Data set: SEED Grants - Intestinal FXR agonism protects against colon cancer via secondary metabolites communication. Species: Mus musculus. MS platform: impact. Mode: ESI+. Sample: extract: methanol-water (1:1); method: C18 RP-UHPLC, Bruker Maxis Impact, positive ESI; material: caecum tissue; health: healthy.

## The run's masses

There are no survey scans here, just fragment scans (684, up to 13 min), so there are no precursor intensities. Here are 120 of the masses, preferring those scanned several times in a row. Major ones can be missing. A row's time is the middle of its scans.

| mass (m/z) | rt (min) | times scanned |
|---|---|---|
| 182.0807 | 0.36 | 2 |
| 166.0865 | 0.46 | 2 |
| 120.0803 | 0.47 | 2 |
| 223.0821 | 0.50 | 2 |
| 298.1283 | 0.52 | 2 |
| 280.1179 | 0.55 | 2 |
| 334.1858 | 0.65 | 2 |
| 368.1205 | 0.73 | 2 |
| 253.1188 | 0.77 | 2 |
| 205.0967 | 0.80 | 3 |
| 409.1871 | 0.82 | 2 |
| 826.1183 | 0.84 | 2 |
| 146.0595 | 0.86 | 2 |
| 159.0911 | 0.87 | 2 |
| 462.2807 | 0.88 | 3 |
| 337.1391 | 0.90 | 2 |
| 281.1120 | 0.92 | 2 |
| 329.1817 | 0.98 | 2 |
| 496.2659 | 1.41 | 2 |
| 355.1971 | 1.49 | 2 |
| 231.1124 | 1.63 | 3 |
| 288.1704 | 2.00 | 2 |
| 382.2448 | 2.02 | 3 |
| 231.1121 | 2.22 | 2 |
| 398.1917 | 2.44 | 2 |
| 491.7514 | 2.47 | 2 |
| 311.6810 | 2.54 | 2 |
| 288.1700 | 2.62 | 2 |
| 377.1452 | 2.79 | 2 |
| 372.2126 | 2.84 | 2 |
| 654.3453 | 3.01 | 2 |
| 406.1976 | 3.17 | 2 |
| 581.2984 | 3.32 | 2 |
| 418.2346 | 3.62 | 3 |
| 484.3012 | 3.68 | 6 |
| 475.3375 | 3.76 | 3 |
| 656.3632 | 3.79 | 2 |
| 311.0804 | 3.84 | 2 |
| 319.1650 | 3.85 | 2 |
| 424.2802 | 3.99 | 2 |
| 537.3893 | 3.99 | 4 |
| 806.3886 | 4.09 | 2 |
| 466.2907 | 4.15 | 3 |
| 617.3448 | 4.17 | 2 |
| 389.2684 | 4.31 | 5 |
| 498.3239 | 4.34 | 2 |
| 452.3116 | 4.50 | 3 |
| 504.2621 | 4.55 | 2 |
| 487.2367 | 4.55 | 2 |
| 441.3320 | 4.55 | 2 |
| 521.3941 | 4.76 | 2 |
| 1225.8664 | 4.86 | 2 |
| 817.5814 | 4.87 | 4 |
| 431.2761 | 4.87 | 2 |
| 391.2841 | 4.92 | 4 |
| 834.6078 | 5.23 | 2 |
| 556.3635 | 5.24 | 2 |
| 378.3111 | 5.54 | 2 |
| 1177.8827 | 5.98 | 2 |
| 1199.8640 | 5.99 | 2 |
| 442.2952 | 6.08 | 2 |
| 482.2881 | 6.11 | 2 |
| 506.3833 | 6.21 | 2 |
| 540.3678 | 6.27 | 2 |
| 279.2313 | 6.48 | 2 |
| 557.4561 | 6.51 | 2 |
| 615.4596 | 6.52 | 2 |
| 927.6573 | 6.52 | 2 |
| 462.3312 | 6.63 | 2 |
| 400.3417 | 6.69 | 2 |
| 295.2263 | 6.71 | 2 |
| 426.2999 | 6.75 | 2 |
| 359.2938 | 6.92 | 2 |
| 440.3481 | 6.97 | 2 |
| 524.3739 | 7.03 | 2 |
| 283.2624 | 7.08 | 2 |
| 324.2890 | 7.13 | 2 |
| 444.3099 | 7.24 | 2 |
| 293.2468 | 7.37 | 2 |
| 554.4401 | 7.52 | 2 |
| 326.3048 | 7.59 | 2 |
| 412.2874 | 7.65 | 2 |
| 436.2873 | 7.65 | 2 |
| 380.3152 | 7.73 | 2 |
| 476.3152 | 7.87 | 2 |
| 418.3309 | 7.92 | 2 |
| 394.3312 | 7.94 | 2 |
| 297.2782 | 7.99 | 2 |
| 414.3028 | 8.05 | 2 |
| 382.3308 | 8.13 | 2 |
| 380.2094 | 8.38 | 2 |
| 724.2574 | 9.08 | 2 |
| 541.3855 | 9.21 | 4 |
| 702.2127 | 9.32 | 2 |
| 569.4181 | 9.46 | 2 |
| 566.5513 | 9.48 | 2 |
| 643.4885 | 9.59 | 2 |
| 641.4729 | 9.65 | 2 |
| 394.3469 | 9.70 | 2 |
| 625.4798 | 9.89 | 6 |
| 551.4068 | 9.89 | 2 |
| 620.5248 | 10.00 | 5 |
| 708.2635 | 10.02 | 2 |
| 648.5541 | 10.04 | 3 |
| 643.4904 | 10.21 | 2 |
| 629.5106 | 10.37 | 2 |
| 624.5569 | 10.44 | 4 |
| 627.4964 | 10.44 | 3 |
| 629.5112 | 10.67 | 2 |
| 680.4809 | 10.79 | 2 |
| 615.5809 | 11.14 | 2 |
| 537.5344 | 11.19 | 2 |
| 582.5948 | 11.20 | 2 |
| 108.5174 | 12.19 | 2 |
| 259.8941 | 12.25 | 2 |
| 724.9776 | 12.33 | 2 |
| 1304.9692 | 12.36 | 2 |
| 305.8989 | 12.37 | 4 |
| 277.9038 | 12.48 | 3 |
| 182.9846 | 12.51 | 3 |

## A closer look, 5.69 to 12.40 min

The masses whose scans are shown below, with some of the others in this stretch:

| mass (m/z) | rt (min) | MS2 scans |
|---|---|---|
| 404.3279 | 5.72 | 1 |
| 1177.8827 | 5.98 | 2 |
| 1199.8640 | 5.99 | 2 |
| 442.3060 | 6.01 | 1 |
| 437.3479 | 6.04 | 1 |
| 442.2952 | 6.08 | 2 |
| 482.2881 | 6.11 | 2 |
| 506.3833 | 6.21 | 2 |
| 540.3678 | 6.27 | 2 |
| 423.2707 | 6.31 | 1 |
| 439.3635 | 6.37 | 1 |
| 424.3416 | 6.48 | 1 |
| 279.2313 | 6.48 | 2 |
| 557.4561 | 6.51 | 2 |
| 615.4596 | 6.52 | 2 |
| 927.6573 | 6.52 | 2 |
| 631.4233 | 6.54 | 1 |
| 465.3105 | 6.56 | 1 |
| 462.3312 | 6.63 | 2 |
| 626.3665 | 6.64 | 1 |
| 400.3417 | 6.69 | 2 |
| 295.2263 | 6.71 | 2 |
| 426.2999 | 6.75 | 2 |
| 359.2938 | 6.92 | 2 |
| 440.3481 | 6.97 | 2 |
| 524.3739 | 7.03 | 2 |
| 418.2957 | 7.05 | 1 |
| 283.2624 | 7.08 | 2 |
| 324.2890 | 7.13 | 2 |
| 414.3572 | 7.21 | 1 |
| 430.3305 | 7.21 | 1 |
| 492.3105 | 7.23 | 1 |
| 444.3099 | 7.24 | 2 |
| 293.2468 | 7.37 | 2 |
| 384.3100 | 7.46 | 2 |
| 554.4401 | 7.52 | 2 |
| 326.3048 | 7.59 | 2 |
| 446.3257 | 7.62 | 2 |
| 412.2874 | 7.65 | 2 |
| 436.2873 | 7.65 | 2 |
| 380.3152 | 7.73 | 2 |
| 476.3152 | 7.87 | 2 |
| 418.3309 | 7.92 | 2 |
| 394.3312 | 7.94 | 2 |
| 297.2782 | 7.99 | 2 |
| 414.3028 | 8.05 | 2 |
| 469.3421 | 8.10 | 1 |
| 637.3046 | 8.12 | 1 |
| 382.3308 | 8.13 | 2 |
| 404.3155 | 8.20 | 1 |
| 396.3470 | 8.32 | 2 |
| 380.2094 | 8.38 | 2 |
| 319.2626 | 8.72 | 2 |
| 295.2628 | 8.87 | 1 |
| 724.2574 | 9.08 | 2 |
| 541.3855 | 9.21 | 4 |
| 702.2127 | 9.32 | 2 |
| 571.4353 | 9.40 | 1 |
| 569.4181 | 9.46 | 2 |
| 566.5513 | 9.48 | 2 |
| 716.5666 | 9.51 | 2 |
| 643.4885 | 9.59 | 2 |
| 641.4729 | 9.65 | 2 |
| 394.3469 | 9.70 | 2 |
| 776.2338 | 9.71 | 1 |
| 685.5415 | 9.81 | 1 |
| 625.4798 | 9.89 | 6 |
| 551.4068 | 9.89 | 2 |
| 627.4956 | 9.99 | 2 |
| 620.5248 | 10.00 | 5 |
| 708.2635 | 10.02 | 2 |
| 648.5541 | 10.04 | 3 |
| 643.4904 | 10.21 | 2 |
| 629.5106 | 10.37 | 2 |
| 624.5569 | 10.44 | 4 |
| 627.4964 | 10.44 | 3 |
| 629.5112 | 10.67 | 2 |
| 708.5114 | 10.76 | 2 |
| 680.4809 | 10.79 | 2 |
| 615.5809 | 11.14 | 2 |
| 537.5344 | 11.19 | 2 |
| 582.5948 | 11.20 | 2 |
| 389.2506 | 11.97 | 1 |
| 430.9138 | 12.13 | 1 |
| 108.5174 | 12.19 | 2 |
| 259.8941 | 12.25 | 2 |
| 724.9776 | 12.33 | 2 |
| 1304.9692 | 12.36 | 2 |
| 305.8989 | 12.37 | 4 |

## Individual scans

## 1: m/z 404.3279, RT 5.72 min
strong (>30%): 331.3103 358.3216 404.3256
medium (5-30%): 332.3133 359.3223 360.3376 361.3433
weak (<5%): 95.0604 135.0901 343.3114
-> Ion C24H42N3O2+, likely [M+H]+ of C24H41N3O2; structure open. Likely class: Carboxylic acids and derivatives.
Structure candidates for C24H41N3O2 [M+H]+, most likely first: CCCCCCCCC=CCCCCCCCC1NC(C(=O)O)Cc2[nH]cnc21 (in silico): 0.20 | other: 0.80
Annotated peaks: 95.0604 C5H7N2+ | 331.3103 C22H39N2+ | 358.3216 C23H40N3+ | 404.3256 C24H42N3O2+ precursor

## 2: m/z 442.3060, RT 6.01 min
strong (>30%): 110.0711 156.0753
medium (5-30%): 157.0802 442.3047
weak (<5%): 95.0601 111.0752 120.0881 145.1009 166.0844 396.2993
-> [M+H]+ of *NC(Cc1ncc[nH]1)C(=O)O with * = one 20:4 acyl chain, C26H39N3O3; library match, given at the level the spectrum supports. Alternative with the same formula: FA 20:4 amide of histidine.
Annotated peaks: 95.0601 C5H7N2+ | 110.0711 C5H8N3+ | 156.0753 C6H10N3O2+ | 396.2993 C25H38N3O+ | 442.3047 C26H40N3O3+ precursor

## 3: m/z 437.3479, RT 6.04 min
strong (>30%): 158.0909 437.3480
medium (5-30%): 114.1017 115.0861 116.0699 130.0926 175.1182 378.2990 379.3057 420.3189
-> Ion C24H45N4O3+, likely [M+H]+ of C24H44N4O3; structure open.
Annotated peaks: 114.1017 C5H12N3+ | 115.0861 C5H11N2O+ | 116.0699 C5H10NO2+ | 158.0909 C6H12N3O2+ | 175.1182 C6H15N4O2+ | 378.2990 C23H40NO3+ | 379.3057 C21H39N4O2+ | 437.3480 C24H45N4O3+ precursor

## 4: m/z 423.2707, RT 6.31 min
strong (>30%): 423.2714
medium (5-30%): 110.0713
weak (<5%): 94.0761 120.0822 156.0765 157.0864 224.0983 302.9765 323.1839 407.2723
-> Fragments with one fitting formula: 156.0765 C6H10N3O2+. Formula: undetermined. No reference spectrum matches.

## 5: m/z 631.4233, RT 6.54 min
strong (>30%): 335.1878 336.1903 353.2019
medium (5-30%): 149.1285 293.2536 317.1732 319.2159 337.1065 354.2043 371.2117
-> Fragments with one fitting formula: 149.1285 C6H17N2O2+. Formula: undetermined. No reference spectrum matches.

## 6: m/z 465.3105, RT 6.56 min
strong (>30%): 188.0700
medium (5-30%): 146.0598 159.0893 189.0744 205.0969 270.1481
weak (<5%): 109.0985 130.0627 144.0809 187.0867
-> Ion C29H41N2O3+, likely [M+H]+ of C29H40N2O3; structure open. Likely class: Carboxylic acids and derivatives.
Annotated peaks: 144.0809 C10H10N+ | 146.0598 C9H8NO+ | 188.0700 C11H10NO2+ | 205.0969 C11H13N2O2+ | 270.1481 C17H20NO2+

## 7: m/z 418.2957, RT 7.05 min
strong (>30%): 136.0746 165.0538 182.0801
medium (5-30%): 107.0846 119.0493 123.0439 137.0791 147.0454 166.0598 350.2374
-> C25H39NO4, [M+H]+: FA 16:1 amide of tyrosine or an isomer (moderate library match).
Annotated peaks: 107.0846 C8H11+ | 119.0493 C8H7O+ | 123.0439 C7H7O2+ | 136.0746 C8H10NO+ | 165.0538 C9H9O3+ | 182.0801 C9H12NO3+

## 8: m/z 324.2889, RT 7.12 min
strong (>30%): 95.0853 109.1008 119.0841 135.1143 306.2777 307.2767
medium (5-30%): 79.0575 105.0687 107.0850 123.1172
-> The ion is C20H38NO2+.
Annotated peaks: 95.0853 C7H11+ | 105.0687 C8H9+ | 107.0850 C8H11+ | 109.1008 C8H13+ | 123.1172 C9H15+ | 306.2777 C20H36NO+

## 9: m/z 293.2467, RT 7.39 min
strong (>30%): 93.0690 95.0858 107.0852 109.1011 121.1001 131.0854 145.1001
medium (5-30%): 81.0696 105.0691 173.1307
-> The ion is C19H33O2+.
Annotated peaks: 81.0696 C6H9+ | 93.0690 C7H9+ | 95.0858 C7H11+ | 105.0691 C8H9+ | 107.0852 C8H11+ | 109.1011 C8H13+ | 121.1001 C9H13+ | 131.0854 C10H11+ | 145.1001 C11H13+

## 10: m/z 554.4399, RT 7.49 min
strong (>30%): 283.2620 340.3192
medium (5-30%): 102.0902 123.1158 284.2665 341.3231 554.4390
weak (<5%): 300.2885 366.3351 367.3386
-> The ion is C32H60NO6+. Likely class: Fatty Acyls.
Annotated peaks: 102.0902 C5H12NO+ | 123.1158 C9H15+ | 283.2620 C18H35O2+ | 340.3192 C21H42NO2+ | 366.3351 C23H44NO2+ | 554.4390 C32H60NO6+ precursor

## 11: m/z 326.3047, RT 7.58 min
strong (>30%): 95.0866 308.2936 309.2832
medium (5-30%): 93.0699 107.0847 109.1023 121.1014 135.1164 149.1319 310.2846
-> Lipid NAE 18:1 (C20H39NO2, [M+H]+); chains and positions are not fixed.
Annotated peaks: 93.0699 C7H9+ | 107.0847 C8H11+ | 121.1014 C9H13+ | 135.1164 C10H15+ | 149.1319 C11H17+ | 308.2936 C20H38NO+

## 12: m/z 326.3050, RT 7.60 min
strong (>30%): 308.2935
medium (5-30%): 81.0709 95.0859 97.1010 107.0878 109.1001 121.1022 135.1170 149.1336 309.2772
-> Ion C20H40NO2+, likely [M+H]+ of C20H39NO2; structure open.
Annotated peaks: 95.0859 C7H11+ | 97.1010 C7H13+ | 109.1001 C8H13+ | 135.1170 C10H15+ | 308.2935 C20H38NO+ | 309.2772 C20H37O2+

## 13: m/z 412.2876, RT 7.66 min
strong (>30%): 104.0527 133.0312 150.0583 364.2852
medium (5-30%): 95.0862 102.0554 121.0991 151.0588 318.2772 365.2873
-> A weak lead: FA 18:2 amide of methionine, C23H41NO3S, [M+H]+.
Annotated peaks: 102.0554 C4H8NO2+ | 104.0527 C4H10NS+ | 133.0312 C5H9O2S+ | 150.0583 C5H12NO2S+ | 318.2772 C21H36NO+

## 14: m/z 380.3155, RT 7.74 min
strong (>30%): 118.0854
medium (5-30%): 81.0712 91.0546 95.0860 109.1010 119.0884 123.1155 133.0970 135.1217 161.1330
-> A weak lead: FA 18:2 amide of valine, C23H41NO3, [M+H]+. A better scan would help confirm this.
Annotated peaks: 91.0546 C7H7+ | 95.0860 C7H11+ | 109.1010 C8H13+ | 118.0854 C5H12NO2+ | 123.1155 C9H15+

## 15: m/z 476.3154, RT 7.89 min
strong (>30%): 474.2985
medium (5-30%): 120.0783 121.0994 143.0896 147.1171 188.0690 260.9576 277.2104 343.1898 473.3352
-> The ion is C31H42NO3+. A better scan would help confirm this.

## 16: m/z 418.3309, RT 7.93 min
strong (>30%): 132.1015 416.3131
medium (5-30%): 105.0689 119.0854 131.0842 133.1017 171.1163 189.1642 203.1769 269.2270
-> Probably FA 20:4 amide of leucine, C26H43NO3, as [M+H]+.

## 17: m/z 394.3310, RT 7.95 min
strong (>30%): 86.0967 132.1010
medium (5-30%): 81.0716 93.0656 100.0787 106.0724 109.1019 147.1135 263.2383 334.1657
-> Probably FA 18:2 amide of leucine, C24H43NO3, as [M+H]+.
Annotated peaks: 86.0967 C5H12N+ | 132.1010 C6H14NO2+

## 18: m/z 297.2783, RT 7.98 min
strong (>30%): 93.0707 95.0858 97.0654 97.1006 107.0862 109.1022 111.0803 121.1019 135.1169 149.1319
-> The ion is C19H37O2+. A better scan would help confirm this.

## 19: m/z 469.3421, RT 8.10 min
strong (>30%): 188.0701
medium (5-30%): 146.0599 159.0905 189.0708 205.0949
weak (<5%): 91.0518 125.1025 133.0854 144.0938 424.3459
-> Ion C29H45N2O3+, likely [M+H]+ of C29H44N2O3; structure open. Likely class: Carboxylic acids and derivatives.
Annotated peaks: 146.0599 C9H8NO+ | 159.0905 C10H11N2+ | 188.0701 C11H10NO2+

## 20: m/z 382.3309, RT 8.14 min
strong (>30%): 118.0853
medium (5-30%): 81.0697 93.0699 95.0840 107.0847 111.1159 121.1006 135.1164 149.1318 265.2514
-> A weak lead: FA 18:1 amide of norvaline, C23H43NO3, [M+H]+.
Annotated peaks: 81.0697 C6H9+ | 93.0699 C7H9+ | 107.0847 C8H11+ | 111.1159 C8H15+ | 118.0853 C5H12NO2+ | 121.1006 C9H13+ | 135.1164 C10H15+ | 149.1318 C11H17+ | 265.2514 C18H33O+

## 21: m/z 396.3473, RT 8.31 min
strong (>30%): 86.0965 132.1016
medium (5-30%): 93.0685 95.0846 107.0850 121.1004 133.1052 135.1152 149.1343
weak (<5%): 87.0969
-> Probably FA 18:1 amide of leucine, C24H45NO3, as [M+H]+. A better scan would help confirm this.
Annotated peaks: 86.0965 C5H12N+ | 95.0846 C7H11+ | 107.0850 C8H11+ | 121.1004 C9H13+ | 132.1016 C6H14NO2+

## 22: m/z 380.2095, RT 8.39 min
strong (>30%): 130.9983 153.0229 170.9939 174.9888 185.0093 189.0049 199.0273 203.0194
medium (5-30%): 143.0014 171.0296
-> Likely metal adduct ion.

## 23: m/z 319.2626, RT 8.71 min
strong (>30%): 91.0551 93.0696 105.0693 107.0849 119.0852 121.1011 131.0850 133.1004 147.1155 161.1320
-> A weak lead: FA 20:4 methyl ester, C21H34O2, [M+H]+.
Annotated peaks: 93.0696 C7H9+ | 105.0693 C8H9+ | 107.0849 C8H11+ | 119.0852 C9H11+ | 121.1011 C9H13+ | 131.0850 C10H11+ | 133.1004 C10H13+ | 147.1155 C11H15+ | 161.1320 C12H17+

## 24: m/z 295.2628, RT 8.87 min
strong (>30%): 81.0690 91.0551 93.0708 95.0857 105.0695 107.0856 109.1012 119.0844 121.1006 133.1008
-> The ion is C19H35O2+. Likely class: Fatty Acyls.
Annotated peaks: 81.0690 C6H9+ | 95.0857 C7H11+ | 105.0695 C8H9+ | 107.0856 C8H11+ | 109.1012 C8H13+ | 119.0844 C9H11+ | 121.1006 C9H13+ | 133.1008 C10H13+

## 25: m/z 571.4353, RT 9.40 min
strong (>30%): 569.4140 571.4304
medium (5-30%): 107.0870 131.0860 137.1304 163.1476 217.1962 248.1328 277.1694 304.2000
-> Fragments with one fitting formula: 163.1476 C12H19+. Formula: undetermined. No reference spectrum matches.

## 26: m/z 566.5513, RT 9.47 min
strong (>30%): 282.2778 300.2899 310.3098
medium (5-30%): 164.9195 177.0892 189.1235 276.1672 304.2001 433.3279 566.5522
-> Tentative composition C36H72NO3+. A better scan would help confirm this.
Annotated peaks: 282.2778 C18H36NO+ | 300.2899 C18H38NO2+ | 310.3098 C20H40NO+ | 566.5522 C36H72NO3+ precursor

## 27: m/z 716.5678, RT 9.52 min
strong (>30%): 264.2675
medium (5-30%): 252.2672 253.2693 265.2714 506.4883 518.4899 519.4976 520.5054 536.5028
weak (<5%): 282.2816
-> A weak lead: HexCer 34:1;O3, C40H77NO9, [M+H]+.
Annotated peaks: 252.2672 C17H34N+ | 264.2675 C18H34N+ | 518.4899 C34H64NO2+ | 520.5054 C34H66NO2+ | 536.5028 C34H66NO3+

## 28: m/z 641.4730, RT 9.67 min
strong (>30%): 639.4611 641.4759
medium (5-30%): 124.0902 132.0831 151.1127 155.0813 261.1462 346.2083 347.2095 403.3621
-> Fragments with one fitting formula: 155.0813 C7H11N2O2+. Formula: undetermined. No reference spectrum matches.

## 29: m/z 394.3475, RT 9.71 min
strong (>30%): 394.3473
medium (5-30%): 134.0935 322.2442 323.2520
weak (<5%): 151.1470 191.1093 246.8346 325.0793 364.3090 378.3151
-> The ion is C28H44N+. A better scan would help confirm this.

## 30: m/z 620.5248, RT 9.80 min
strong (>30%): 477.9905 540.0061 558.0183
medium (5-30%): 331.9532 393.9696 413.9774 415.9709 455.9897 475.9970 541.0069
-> Tentative composition C38H70NO5+. Much of the strong signal is not assigned to this ion.

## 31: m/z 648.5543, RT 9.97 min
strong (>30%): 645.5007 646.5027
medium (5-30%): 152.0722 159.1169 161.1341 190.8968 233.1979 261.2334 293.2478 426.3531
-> Tentative composition C40H74NO5+.

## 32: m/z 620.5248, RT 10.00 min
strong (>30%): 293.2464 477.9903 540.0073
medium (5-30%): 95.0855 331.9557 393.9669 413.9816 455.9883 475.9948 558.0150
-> Fragments with one fitting formula: 95.0855 C7H11+. Formula: undetermined. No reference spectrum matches.

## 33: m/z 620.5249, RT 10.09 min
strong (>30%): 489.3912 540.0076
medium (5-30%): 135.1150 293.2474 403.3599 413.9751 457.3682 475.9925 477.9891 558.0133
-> Formula: undetermined. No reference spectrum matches.

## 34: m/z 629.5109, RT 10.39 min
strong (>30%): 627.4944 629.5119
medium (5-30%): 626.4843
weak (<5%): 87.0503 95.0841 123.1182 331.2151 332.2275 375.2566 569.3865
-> Tentative composition C38H70NaO5+.

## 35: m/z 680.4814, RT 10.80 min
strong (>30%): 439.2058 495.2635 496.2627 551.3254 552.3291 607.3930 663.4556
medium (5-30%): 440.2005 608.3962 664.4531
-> Tentative composition C42H67NO4P+. A better scan would help confirm this.

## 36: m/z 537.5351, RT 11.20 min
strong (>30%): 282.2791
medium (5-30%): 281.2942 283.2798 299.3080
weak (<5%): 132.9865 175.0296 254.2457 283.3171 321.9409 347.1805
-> Ion C34H69N2O2+, likely [M+H]+ of C34H68N2O2; structure open. A better scan would help confirm this.
Structure candidates for C34H68N2O2 [M+H]+, most likely first: N-[2-(hexadecanoylamino)ethyl]hexadecanamide, CCCCCCCCCCCCCCCC(=O)NCCNC(=O)CCCCCCCCCCCCCCC: 0.45 | other: 0.55
Annotated peaks: 281.2942 C18H37N2+ | 282.2791 C18H36NO+

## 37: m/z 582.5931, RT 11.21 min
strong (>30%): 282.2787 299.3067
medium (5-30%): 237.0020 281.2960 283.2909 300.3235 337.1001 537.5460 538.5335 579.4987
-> [M+NH4]+ of C36H72N2O2; a weak lead is N-[2-(hexadecanoylamino)ethyl]octadecanamide, CCCCCCCCCCCCCCCCCC(=O)NCCNC(=O)CCCCCCCCCCCCCCC or something close to it. A better scan would help confirm this.
Annotated peaks: 282.2787 C18H36NO+

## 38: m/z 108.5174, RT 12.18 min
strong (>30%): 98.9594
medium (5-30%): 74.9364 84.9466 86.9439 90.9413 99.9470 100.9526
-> Likely inorganic or metal-containing ion. A better scan would help confirm this.

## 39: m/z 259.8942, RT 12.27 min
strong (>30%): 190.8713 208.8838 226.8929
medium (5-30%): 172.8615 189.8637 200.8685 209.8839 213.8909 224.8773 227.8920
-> Likely inorganic or metal-containing ion.

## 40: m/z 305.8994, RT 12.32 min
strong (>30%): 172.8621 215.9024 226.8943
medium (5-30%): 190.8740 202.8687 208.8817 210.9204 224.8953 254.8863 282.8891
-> Likely inorganic or metal-containing ion.

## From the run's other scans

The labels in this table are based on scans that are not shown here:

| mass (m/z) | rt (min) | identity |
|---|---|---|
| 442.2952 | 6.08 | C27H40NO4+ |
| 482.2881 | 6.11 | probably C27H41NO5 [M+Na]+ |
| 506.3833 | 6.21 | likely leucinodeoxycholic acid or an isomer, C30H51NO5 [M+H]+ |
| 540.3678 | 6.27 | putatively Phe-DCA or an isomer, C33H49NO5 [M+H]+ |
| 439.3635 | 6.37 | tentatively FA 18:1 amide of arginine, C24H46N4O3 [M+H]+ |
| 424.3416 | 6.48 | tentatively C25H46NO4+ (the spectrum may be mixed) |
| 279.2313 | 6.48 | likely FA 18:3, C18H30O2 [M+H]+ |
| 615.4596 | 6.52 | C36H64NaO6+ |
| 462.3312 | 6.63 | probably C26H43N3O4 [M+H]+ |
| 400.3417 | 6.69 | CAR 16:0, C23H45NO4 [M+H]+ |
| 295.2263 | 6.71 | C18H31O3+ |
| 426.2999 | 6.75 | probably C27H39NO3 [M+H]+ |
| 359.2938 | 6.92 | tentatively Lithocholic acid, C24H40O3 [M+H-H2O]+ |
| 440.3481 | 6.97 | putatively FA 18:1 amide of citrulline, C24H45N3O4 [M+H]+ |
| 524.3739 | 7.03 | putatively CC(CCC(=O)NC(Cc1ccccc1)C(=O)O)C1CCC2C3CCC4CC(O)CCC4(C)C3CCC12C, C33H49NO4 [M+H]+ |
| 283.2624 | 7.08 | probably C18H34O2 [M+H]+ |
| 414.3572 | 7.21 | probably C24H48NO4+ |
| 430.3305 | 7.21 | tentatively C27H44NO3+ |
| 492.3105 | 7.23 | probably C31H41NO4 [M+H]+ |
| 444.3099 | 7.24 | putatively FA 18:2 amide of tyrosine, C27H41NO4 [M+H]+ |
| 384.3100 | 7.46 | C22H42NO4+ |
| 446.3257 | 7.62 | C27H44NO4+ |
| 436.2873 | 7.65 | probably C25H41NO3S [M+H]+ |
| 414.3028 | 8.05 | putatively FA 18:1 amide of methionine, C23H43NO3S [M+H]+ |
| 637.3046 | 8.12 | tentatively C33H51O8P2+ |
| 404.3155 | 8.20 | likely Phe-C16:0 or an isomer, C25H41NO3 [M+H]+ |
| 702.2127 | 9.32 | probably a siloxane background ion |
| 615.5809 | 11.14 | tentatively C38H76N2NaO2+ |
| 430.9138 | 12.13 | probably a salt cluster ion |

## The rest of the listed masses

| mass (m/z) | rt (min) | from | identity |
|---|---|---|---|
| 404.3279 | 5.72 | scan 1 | probably C24H41N3O2 [M+H]+ |
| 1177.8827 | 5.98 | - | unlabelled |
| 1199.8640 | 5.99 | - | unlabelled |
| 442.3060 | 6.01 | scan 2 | probably C26H39N3O3 [M+H]+ |
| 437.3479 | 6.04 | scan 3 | probably C24H44N4O3 [M+H]+ |
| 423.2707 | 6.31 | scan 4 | unlabelled |
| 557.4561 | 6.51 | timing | probably [2M+H]+ of the molecule that gives 279.2313 (likely FA 18:3) |
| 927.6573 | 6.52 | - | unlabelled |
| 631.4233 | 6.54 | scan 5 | unlabelled |
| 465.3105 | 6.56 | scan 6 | probably C29H40N2O3 [M+H]+ |
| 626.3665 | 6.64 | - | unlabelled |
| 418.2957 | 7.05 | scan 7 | tentatively FA 16:1 amide of tyrosine or an isomer, C25H39NO4 [M+H]+ |
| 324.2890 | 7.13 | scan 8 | C20H38NO2+ |
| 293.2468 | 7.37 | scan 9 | C19H33O2+ |
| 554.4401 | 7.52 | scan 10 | C32H60NO6+ |
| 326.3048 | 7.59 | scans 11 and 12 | NAE 18:1, C20H39NO2 [M+H]+ |
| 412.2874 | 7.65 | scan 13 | tentatively FA 18:2 amide of methionine, C23H41NO3S [M+H]+ |
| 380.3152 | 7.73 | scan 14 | tentatively FA 18:2 amide of valine, C23H41NO3 [M+H]+ |
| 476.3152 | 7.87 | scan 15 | probably C31H42NO3+ |
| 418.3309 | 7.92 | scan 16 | likely FA 20:4 amide of leucine, C26H43NO3 [M+H]+ |
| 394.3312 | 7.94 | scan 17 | likely FA 18:2 amide of leucine, C24H43NO3 [M+H]+ |
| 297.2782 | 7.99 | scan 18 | probably C19H37O2+ |
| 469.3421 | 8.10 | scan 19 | probably C29H44N2O3 [M+H]+ |
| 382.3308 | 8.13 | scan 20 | tentatively FA 18:1 amide of norvaline, C23H43NO3 [M+H]+ |
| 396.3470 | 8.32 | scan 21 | likely FA 18:1 amide of leucine, C24H45NO3 [M+H]+ |
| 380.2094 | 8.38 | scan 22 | probably a metal adduct ion |
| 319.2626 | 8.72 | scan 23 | tentatively FA 20:4 methyl ester, C21H34O2 [M+H]+ |
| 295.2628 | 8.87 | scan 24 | C19H35O2+ |
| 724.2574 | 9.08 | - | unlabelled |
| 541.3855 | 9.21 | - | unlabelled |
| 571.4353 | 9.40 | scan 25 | unlabelled |
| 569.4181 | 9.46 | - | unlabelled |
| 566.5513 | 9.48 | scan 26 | tentatively C36H72NO3+ |
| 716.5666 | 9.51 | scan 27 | tentatively HexCer 34:1;O3, C40H77NO9 [M+H]+ |
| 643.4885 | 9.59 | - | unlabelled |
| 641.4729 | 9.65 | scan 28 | unlabelled |
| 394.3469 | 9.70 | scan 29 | probably C28H44N+ |
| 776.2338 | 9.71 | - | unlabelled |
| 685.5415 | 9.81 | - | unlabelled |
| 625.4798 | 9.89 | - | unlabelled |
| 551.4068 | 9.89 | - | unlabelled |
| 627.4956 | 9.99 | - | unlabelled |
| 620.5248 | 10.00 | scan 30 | tentatively C38H70NO5+ (the spectrum may be mixed) |
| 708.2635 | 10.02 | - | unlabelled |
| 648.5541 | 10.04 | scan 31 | tentatively C40H74NO5+ |
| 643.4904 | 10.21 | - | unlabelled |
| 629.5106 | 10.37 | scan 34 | tentatively C38H70NaO5+ |
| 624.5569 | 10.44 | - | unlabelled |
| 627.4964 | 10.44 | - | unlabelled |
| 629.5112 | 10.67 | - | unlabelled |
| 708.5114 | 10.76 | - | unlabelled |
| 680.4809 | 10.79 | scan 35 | tentatively C42H67NO4P+ |
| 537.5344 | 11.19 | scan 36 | probably C34H68N2O2 [M+H]+ |
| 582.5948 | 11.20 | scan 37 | tentatively N-[2-(hexadecanoylamino)ethyl]octadecanamide or an isomer, C36H72N2O2 [M+NH4]+, usually a lab contaminant |
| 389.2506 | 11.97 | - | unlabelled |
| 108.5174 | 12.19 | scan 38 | probably an inorganic or metal-containing ion |
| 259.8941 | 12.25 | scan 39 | probably an inorganic or metal-containing ion |
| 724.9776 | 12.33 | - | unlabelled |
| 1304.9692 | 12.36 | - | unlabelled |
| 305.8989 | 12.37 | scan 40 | probably an inorganic or metal-containing ion |

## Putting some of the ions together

- At 6.48 min, 2 masses probably come from one molecule, likely FA 18:3 (C18H30O2): 279.2313 [M+H]+ and 557.4561 [2M+H]+.